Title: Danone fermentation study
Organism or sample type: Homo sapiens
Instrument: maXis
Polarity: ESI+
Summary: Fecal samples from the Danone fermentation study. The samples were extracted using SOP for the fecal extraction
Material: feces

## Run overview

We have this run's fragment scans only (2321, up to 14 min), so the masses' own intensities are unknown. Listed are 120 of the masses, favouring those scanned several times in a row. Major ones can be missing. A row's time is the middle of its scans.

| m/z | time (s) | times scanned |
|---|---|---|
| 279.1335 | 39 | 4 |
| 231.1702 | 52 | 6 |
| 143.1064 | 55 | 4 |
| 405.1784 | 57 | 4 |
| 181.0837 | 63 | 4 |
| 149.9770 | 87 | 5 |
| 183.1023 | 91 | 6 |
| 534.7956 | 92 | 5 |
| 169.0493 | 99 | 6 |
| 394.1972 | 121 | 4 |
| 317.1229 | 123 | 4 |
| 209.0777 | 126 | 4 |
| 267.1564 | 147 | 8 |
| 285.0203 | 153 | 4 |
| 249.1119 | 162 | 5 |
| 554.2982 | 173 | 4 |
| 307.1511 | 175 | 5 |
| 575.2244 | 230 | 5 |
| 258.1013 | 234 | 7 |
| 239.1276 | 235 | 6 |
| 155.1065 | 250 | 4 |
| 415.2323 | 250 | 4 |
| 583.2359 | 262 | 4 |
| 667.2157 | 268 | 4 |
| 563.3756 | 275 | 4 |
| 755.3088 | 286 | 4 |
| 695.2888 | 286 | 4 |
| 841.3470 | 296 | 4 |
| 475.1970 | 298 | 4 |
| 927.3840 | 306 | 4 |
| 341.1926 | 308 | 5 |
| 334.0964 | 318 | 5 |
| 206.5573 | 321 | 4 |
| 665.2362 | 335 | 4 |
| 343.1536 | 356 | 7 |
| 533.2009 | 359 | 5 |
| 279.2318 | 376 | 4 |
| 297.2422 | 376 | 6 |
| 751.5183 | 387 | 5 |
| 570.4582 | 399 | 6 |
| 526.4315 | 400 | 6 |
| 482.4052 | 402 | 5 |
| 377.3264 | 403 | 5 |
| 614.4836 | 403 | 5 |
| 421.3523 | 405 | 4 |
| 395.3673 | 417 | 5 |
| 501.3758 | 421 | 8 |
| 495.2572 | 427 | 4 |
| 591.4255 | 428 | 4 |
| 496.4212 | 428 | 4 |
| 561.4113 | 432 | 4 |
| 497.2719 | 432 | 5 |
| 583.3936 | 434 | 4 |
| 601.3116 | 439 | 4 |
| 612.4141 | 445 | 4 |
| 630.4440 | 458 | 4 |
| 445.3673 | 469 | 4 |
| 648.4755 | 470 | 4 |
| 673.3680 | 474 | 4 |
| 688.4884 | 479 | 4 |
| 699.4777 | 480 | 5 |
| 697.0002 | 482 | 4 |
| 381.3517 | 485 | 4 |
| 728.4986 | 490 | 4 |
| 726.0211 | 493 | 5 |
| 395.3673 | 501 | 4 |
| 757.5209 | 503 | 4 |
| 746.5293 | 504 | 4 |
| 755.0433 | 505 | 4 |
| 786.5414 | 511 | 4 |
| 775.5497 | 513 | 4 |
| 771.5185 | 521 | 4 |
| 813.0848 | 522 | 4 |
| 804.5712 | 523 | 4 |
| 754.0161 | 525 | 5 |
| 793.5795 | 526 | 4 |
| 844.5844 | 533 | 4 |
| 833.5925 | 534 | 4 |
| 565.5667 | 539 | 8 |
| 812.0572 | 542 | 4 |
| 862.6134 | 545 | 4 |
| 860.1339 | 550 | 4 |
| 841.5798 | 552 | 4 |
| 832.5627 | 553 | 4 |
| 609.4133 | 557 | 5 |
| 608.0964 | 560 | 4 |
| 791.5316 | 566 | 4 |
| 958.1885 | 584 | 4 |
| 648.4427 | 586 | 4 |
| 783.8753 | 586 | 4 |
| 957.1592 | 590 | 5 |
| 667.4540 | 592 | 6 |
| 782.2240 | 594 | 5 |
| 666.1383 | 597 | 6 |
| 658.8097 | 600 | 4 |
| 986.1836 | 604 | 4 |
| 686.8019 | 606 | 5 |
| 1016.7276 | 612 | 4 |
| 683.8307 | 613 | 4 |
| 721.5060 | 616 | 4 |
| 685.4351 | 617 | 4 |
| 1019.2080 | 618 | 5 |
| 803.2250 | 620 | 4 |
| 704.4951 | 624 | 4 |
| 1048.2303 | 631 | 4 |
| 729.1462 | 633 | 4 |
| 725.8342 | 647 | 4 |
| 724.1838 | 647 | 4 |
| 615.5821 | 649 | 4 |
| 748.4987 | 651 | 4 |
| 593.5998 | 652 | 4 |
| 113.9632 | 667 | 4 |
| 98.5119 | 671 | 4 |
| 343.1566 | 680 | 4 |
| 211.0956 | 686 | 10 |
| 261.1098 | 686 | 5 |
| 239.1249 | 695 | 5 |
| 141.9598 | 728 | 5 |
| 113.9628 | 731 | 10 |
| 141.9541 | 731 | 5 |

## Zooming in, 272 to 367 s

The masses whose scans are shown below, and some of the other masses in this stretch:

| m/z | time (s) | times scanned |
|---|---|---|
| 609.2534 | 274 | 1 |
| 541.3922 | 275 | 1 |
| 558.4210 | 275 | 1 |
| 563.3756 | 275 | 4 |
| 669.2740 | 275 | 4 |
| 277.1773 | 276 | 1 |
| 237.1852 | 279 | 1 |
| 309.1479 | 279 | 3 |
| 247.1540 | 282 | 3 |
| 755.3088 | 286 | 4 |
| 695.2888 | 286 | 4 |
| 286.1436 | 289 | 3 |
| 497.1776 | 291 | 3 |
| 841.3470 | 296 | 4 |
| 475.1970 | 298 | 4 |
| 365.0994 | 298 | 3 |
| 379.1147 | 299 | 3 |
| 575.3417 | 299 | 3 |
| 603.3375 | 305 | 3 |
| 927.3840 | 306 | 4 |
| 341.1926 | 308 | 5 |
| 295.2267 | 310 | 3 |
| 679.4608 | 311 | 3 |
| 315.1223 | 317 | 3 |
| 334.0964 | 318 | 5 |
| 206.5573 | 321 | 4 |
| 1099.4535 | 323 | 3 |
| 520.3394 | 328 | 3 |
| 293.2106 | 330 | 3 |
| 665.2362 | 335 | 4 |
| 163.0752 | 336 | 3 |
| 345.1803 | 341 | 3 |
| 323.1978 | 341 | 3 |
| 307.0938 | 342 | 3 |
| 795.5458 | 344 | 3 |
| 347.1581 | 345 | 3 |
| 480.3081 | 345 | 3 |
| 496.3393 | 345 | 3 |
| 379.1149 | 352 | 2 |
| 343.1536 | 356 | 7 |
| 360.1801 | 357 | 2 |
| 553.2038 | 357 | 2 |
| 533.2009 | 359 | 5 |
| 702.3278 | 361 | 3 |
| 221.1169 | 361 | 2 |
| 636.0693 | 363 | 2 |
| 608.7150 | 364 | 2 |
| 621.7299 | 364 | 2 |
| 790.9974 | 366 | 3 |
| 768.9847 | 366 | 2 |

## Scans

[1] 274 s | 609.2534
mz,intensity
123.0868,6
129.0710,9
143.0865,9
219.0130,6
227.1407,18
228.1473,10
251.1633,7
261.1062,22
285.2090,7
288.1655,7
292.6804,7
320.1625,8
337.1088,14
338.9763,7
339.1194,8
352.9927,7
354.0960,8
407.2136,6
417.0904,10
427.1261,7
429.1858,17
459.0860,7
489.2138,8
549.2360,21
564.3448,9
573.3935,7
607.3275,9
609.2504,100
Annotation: Best ion formula, uncertain: C28H42NaO13+. A better scan would help confirm this.

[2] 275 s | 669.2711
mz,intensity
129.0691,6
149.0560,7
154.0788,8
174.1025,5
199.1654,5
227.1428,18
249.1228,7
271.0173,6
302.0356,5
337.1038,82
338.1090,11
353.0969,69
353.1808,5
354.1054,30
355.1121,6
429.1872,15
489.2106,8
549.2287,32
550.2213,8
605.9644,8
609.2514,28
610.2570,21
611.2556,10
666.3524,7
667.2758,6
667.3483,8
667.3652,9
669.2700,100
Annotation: Best ion formula, uncertain: C30H46NaO15+. A better scan would help confirm this. (p = 0.81).
Assigned peaks: 669.2700 C30H46NaO15+ (precursor); 610.2570 C28H43NaO13+•; 609.2514 C28H42NaO13+ loss of C2H4O2; 549.2287 C26H38NaO11+; 489.2106 C24H34NaO9+; 429.1872 C22H30NaO7+; 355.1121 C27H15O+; 353.1808 C15H29O9+; 227.1428 C16H19O+; 129.0691 C10H9+

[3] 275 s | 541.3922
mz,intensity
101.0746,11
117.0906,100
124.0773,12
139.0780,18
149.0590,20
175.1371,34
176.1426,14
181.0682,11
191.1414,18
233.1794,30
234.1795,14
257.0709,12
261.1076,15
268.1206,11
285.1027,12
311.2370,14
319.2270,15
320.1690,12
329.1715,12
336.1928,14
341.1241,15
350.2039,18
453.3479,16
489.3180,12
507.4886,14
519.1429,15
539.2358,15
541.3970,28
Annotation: Best ion formula, uncertain: C27H57O10+. A better scan would help confirm this. Much of the strong signal is not assigned to this ion.

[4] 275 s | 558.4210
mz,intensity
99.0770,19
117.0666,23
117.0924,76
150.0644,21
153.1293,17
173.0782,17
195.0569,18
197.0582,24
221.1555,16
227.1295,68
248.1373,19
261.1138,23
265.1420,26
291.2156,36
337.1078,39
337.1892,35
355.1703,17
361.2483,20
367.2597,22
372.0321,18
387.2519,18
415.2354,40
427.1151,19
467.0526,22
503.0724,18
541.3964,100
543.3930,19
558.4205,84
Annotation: Best ion formula, uncertain: C27H60NO10+. A better scan would help confirm this.

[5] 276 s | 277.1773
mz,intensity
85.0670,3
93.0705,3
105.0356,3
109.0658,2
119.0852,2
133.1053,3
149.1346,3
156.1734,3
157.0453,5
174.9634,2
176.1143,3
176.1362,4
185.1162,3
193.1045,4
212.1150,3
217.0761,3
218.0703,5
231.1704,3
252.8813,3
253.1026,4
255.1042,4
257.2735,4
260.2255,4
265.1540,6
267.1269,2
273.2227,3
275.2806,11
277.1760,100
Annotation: Best ion formula, uncertain: C15H26NaO3+. A better scan would help confirm this.

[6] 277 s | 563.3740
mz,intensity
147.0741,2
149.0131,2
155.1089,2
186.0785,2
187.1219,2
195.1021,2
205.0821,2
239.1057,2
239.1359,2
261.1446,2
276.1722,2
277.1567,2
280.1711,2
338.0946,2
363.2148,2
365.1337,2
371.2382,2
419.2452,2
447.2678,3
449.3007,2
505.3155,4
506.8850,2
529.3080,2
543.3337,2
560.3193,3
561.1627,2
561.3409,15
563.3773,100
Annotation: Best ion formula, uncertain: C27H56NaO10+. Another ion of the same compound would help confirm this.

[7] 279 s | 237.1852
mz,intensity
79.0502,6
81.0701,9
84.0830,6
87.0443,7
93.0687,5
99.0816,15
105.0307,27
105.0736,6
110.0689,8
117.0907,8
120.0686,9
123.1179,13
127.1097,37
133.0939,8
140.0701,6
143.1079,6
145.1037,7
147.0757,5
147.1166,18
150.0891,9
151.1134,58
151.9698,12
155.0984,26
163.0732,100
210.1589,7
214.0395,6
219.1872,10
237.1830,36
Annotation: The ion is C15H25O2+. A better scan would help confirm this. Much of the strong signal is not assigned to this ion.

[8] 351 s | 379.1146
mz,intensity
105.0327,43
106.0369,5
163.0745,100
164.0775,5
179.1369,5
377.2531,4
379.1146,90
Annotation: Best ion formula, uncertain: C20H20NaO6+. A better scan would help confirm this. (p = 0.81).
Assigned peaks: 379.1146 C20H20NaO6+ (precursor); 163.0745 C10H11O2+; 105.0327 C7H5O+

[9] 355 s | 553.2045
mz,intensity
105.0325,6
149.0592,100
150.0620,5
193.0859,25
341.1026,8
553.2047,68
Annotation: [M+Na]+ of C28H34O10; best candidate, uncertain: bis[2-(2-benzoyloxyethoxy)ethyl] hexanedioate, O=C(CCCCC(=O)OCCOCCOC(=O)c1ccccc1)OCCOCCOC(=O)c1ccccc1. (p = 0.53).
Candidates for C28H34O10 [M+Na]+, with the chance of each: 53% bis[2-(2-benzoyloxyethoxy)ethyl] hexanedioate, O=C(CCCCC(=O)OCCOCCOC(=O)c1ccccc1)OCCOCCOC(=O)c1ccccc1; 47% something else
Assigned peaks: 553.2047 C28H34NaO10+ (precursor); 341.1026 C19H17O6+; 193.0859 C11H13O3+; 149.0592 C9H9O2+; 105.0325 C7H5O+

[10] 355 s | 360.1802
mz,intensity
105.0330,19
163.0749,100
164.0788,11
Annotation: [M+NH4]+ of C20H22O5; best candidate, uncertain: Di(propylene glycol) dibenzoate, CC(COCC(C)OC(=O)c1ccccc1)OC(=O)c1ccccc1. (p = 0.51). Likely class: Benzene and substituted derivatives.
Candidates for C20H22O5 [M+NH4]+, with the chance of each: 51% Di(propylene glycol) dibenzoate, CC(COCC(C)OC(=O)c1ccccc1)OC(=O)c1ccccc1; 14% 2-(2-benzoyloxypropoxy)propyl benzoate, CC(COC(=O)c1ccccc1)OCC(C)OC(=O)c1ccccc1; 6% 2-(1-benzoyloxypropan-2-yloxy)propyl benzoate, CC(COC(=O)c1ccccc1)OC(C)COC(=O)c1ccccc1; 4% 3-(3-benzoyloxypropoxy)propyl benzoate, O=C(OCCCOCCCOC(=O)c1ccccc1)c1ccccc1; 25% something else
Assigned peaks: 163.0749 C10H11O2+; 105.0330 C7H5O+

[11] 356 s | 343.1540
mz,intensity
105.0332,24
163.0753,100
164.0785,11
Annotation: Appears at about the same time as scan 10, and the two masses fit one molecule, C20H22O5, as [M+NH4]+ there and [M+H]+ here. [M+H]+ of C20H22O5; probably Di(propylene glycol) dibenzoate, CC(COCC(C)OC(=O)c1ccccc1)OC(=O)c1ccccc1 or a near isomer. (p = 0.84). Likely class: Benzene and substituted derivatives.
Candidates for C20H22O5 [M+H]+, with the chance of each: 34% Di(propylene glycol) dibenzoate, CC(COCC(C)OC(=O)c1ccccc1)OC(=O)c1ccccc1; 11% 2-(2-benzoyloxypropoxy)propyl benzoate, CC(COC(=O)c1ccccc1)OCC(C)OC(=O)c1ccccc1; 10% 3-(3-benzoyloxypropoxy)propyl benzoate, O=C(OCCCOCCCOC(=O)c1ccccc1)c1ccccc1; 9% 2-(1-benzoyloxypropan-2-yloxy)propyl benzoate, CC(COC(=O)c1ccccc1)OC(C)COC(=O)c1ccccc1; 36% something else
Assigned peaks: 163.0753 C10H11O2+; 105.0332 C7H5O+

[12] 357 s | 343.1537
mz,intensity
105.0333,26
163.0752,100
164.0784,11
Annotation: Appears at about the same time as scan 10, and the two masses fit one molecule, C20H22O5, as [M+NH4]+ there and [M+H]+ here. [M+H]+ of C20H22O5; probably Di(propylene glycol) dibenzoate, CC(COCC(C)OC(=O)c1ccccc1)OC(=O)c1ccccc1 or a near isomer. (p = 0.84). Likely class: Benzene and substituted derivatives.
Candidates for C20H22O5 [M+H]+, with the chance of each: 34% Di(propylene glycol) dibenzoate, CC(COCC(C)OC(=O)c1ccccc1)OC(=O)c1ccccc1; 11% 2-(2-benzoyloxypropoxy)propyl benzoate, CC(COC(=O)c1ccccc1)OCC(C)OC(=O)c1ccccc1; 10% 3-(3-benzoyloxypropoxy)propyl benzoate, O=C(OCCCOCCCOC(=O)c1ccccc1)c1ccccc1; 9% 2-(1-benzoyloxypropan-2-yloxy)propyl benzoate, CC(COC(=O)c1ccccc1)OC(C)COC(=O)c1ccccc1; 36% something else
Assigned peaks: 163.0752 C10H11O2+; 105.0333 C7H5O+

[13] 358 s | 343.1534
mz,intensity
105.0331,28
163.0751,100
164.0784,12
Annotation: Elutes with scan 10, and together they fit one molecule, C20H22O5, as [M+NH4]+ there and [M+H]+ here. [M+H]+ of C20H22O5; probably Di(propylene glycol) dibenzoate, CC(COCC(C)OC(=O)c1ccccc1)OC(=O)c1ccccc1 or a near isomer. (p = 0.84). Likely class: Benzene and substituted derivatives.
Candidates for C20H22O5 [M+H]+, with the chance of each: 34% Di(propylene glycol) dibenzoate, CC(COCC(C)OC(=O)c1ccccc1)OC(=O)c1ccccc1; 11% 2-(2-benzoyloxypropoxy)propyl benzoate, CC(COC(=O)c1ccccc1)OCC(C)OC(=O)c1ccccc1; 10% 3-(3-benzoyloxypropoxy)propyl benzoate, O=C(OCCCOCCCOC(=O)c1ccccc1)c1ccccc1; 9% 2-(1-benzoyloxypropan-2-yloxy)propyl benzoate, CC(COC(=O)c1ccccc1)OC(C)COC(=O)c1ccccc1; 36% something else
Assigned peaks: 163.0751 C10H11O2+; 105.0331 C7H5O+

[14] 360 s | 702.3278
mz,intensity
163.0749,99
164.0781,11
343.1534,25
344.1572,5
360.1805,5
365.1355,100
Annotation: Appears at about the same time as scan 11, and the two masses fit one molecule, C20H22O5, as [M+H]+ there and [2M+NH4]+ here. That would make the ion C40H48NO10+.
Assigned peaks: 360.1805 C20H26NO5+; 343.1534 C20H23O5+; 163.0749 C10H11O2+

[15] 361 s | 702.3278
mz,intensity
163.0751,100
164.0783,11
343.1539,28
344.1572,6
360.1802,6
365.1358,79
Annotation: Appears at about the same time as scan 11, and the two masses fit one molecule, C20H22O5, as [M+H]+ there and [2M+NH4]+ here. [2M+NH4]+ of C20H22O5; a weak lead is Di(propylene glycol) dibenzoate, CC(COCC(C)OC(=O)c1ccccc1)OC(=O)c1ccccc1 or something close to it. Another ion of the same compound would help confirm this. (p = 0.68).
Assigned peaks: 365.1358 C22H21O5+; 360.1802 C20H26NO5+; 343.1539 C20H23O5+; 163.0751 C10H11O2+

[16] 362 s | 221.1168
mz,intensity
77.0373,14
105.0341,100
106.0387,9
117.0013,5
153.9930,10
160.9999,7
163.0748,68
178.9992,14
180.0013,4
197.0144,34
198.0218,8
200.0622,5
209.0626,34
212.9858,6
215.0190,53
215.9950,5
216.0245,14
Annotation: Likely formula C13H16O3 ([M+H]+, ion C13H17O3+). (p = 0.84). Likely class: Benzene and substituted derivatives.
Assigned peaks: 163.0748 C10H11O2+ loss of C3H6O; 105.0341 C7H5O+

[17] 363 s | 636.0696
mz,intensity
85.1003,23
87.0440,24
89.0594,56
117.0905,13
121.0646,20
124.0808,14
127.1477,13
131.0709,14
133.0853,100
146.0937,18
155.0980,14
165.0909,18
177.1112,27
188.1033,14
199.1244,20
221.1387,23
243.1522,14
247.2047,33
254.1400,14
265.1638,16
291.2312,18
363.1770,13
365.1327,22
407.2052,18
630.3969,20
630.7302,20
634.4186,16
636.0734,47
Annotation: Small ions: 131.0709 C6H11O3+, 127.1477 C9H19+, 89.0594 C4H9O2+, 87.0440 C4H7O2+, 85.1003 C6H13+. No confident formula. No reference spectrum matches.

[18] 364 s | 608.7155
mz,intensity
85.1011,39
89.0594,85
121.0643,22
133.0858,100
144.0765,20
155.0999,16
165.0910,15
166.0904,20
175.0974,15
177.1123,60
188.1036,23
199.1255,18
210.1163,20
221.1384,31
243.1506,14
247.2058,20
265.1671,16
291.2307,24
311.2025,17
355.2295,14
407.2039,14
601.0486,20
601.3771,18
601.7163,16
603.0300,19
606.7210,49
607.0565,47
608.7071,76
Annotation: Small ions: 89.0594 C4H9O2+, 85.1011 C6H13+. No confident formula. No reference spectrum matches.

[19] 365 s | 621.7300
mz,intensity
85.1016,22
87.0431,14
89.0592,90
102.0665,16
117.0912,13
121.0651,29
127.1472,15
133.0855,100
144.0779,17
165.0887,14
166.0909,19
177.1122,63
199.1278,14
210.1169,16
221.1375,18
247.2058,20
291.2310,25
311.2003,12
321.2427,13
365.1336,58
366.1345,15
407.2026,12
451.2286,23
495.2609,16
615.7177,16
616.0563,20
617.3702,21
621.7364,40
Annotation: Small ions: 127.1472 C9H19+, 121.0651 C8H9O+, 117.0912 C6H13O2+, 89.0592 C4H9O2+, 87.0431 C4H7O2+, 85.1016 C6H13+. No confident formula. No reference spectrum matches.

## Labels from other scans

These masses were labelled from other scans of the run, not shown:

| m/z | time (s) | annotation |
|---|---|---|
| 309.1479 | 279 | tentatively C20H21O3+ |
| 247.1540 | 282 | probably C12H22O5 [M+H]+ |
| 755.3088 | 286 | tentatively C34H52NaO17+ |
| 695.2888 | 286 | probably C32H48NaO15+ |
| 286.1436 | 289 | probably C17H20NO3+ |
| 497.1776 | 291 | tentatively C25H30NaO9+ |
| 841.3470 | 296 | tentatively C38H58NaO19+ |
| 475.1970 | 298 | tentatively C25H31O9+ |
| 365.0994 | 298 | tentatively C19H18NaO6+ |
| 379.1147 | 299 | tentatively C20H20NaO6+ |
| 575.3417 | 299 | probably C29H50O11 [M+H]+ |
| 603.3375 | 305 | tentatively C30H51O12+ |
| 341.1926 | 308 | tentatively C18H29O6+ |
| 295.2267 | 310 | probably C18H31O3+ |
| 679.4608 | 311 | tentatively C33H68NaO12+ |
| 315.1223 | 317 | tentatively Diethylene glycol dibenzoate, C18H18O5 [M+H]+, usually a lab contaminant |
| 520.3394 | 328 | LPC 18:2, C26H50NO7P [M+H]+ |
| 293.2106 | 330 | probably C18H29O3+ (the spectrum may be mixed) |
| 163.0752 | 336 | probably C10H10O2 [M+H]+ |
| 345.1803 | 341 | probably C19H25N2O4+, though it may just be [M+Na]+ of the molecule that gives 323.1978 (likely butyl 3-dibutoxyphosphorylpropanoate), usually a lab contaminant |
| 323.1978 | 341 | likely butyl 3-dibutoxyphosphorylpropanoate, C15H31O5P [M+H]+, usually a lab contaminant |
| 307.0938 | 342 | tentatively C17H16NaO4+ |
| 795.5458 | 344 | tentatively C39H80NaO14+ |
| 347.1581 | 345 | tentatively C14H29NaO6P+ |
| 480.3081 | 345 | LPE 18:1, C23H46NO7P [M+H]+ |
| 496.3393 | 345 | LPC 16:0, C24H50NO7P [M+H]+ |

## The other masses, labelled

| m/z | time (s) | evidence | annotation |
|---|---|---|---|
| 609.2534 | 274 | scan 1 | tentatively C28H42NaO13+ |
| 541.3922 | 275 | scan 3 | tentatively C27H57O10+ (the spectrum may be mixed) |
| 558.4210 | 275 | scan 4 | tentatively C27H60NO10+ |
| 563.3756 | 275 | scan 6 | tentatively C27H56NaO10+ |
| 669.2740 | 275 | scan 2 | tentatively C30H46NaO15+ |
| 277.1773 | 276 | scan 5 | tentatively C15H26NaO3+ |
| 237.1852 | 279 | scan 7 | probably C15H25O2+ (the spectrum may be mixed) |
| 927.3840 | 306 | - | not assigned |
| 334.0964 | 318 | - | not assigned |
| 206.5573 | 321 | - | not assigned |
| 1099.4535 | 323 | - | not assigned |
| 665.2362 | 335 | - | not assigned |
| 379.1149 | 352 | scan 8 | tentatively C20H20NaO6+ |
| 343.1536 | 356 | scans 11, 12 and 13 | likely Di(propylene glycol) dibenzoate or an isomer, C20H22O5 [M+H]+, usually a lab contaminant |
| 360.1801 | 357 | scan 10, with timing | probably [M+NH4]+ of the molecule that gives 343.1536 (likely Di(propylene glycol) dibenzoate or an isomer), usually a lab contaminant |
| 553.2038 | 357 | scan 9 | tentatively bis[2-(2-benzoyloxyethoxy)ethyl] hexanedioate, C28H34O10 [M+Na]+, usually a lab contaminant |
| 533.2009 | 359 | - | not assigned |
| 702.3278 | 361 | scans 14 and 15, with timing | probably [2M+NH4]+ of the molecule that gives 343.1536 (likely Di(propylene glycol) dibenzoate or an isomer), usually a lab contaminant |
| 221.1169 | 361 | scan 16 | probably C13H16O3 [M+H]+ |
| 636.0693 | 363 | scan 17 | not assigned |
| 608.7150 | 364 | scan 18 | not assigned |
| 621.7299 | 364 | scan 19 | not assigned |
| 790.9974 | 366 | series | probably an ethoxylated polymer, one of a series 44.026 Da apart in neutral mass |
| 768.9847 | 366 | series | probably an ethoxylated polymer, one of a series 44.026 Da apart in neutral mass |

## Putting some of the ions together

- At 356 s, 3 masses probably come from one molecule, likely Di(propylene glycol) dibenzoate or an isomer (C20H22O5), usually a lab contaminant: 343.1536 [M+H]+, 360.1801 [M+NH4]+ and 702.3278 [2M+NH4]+.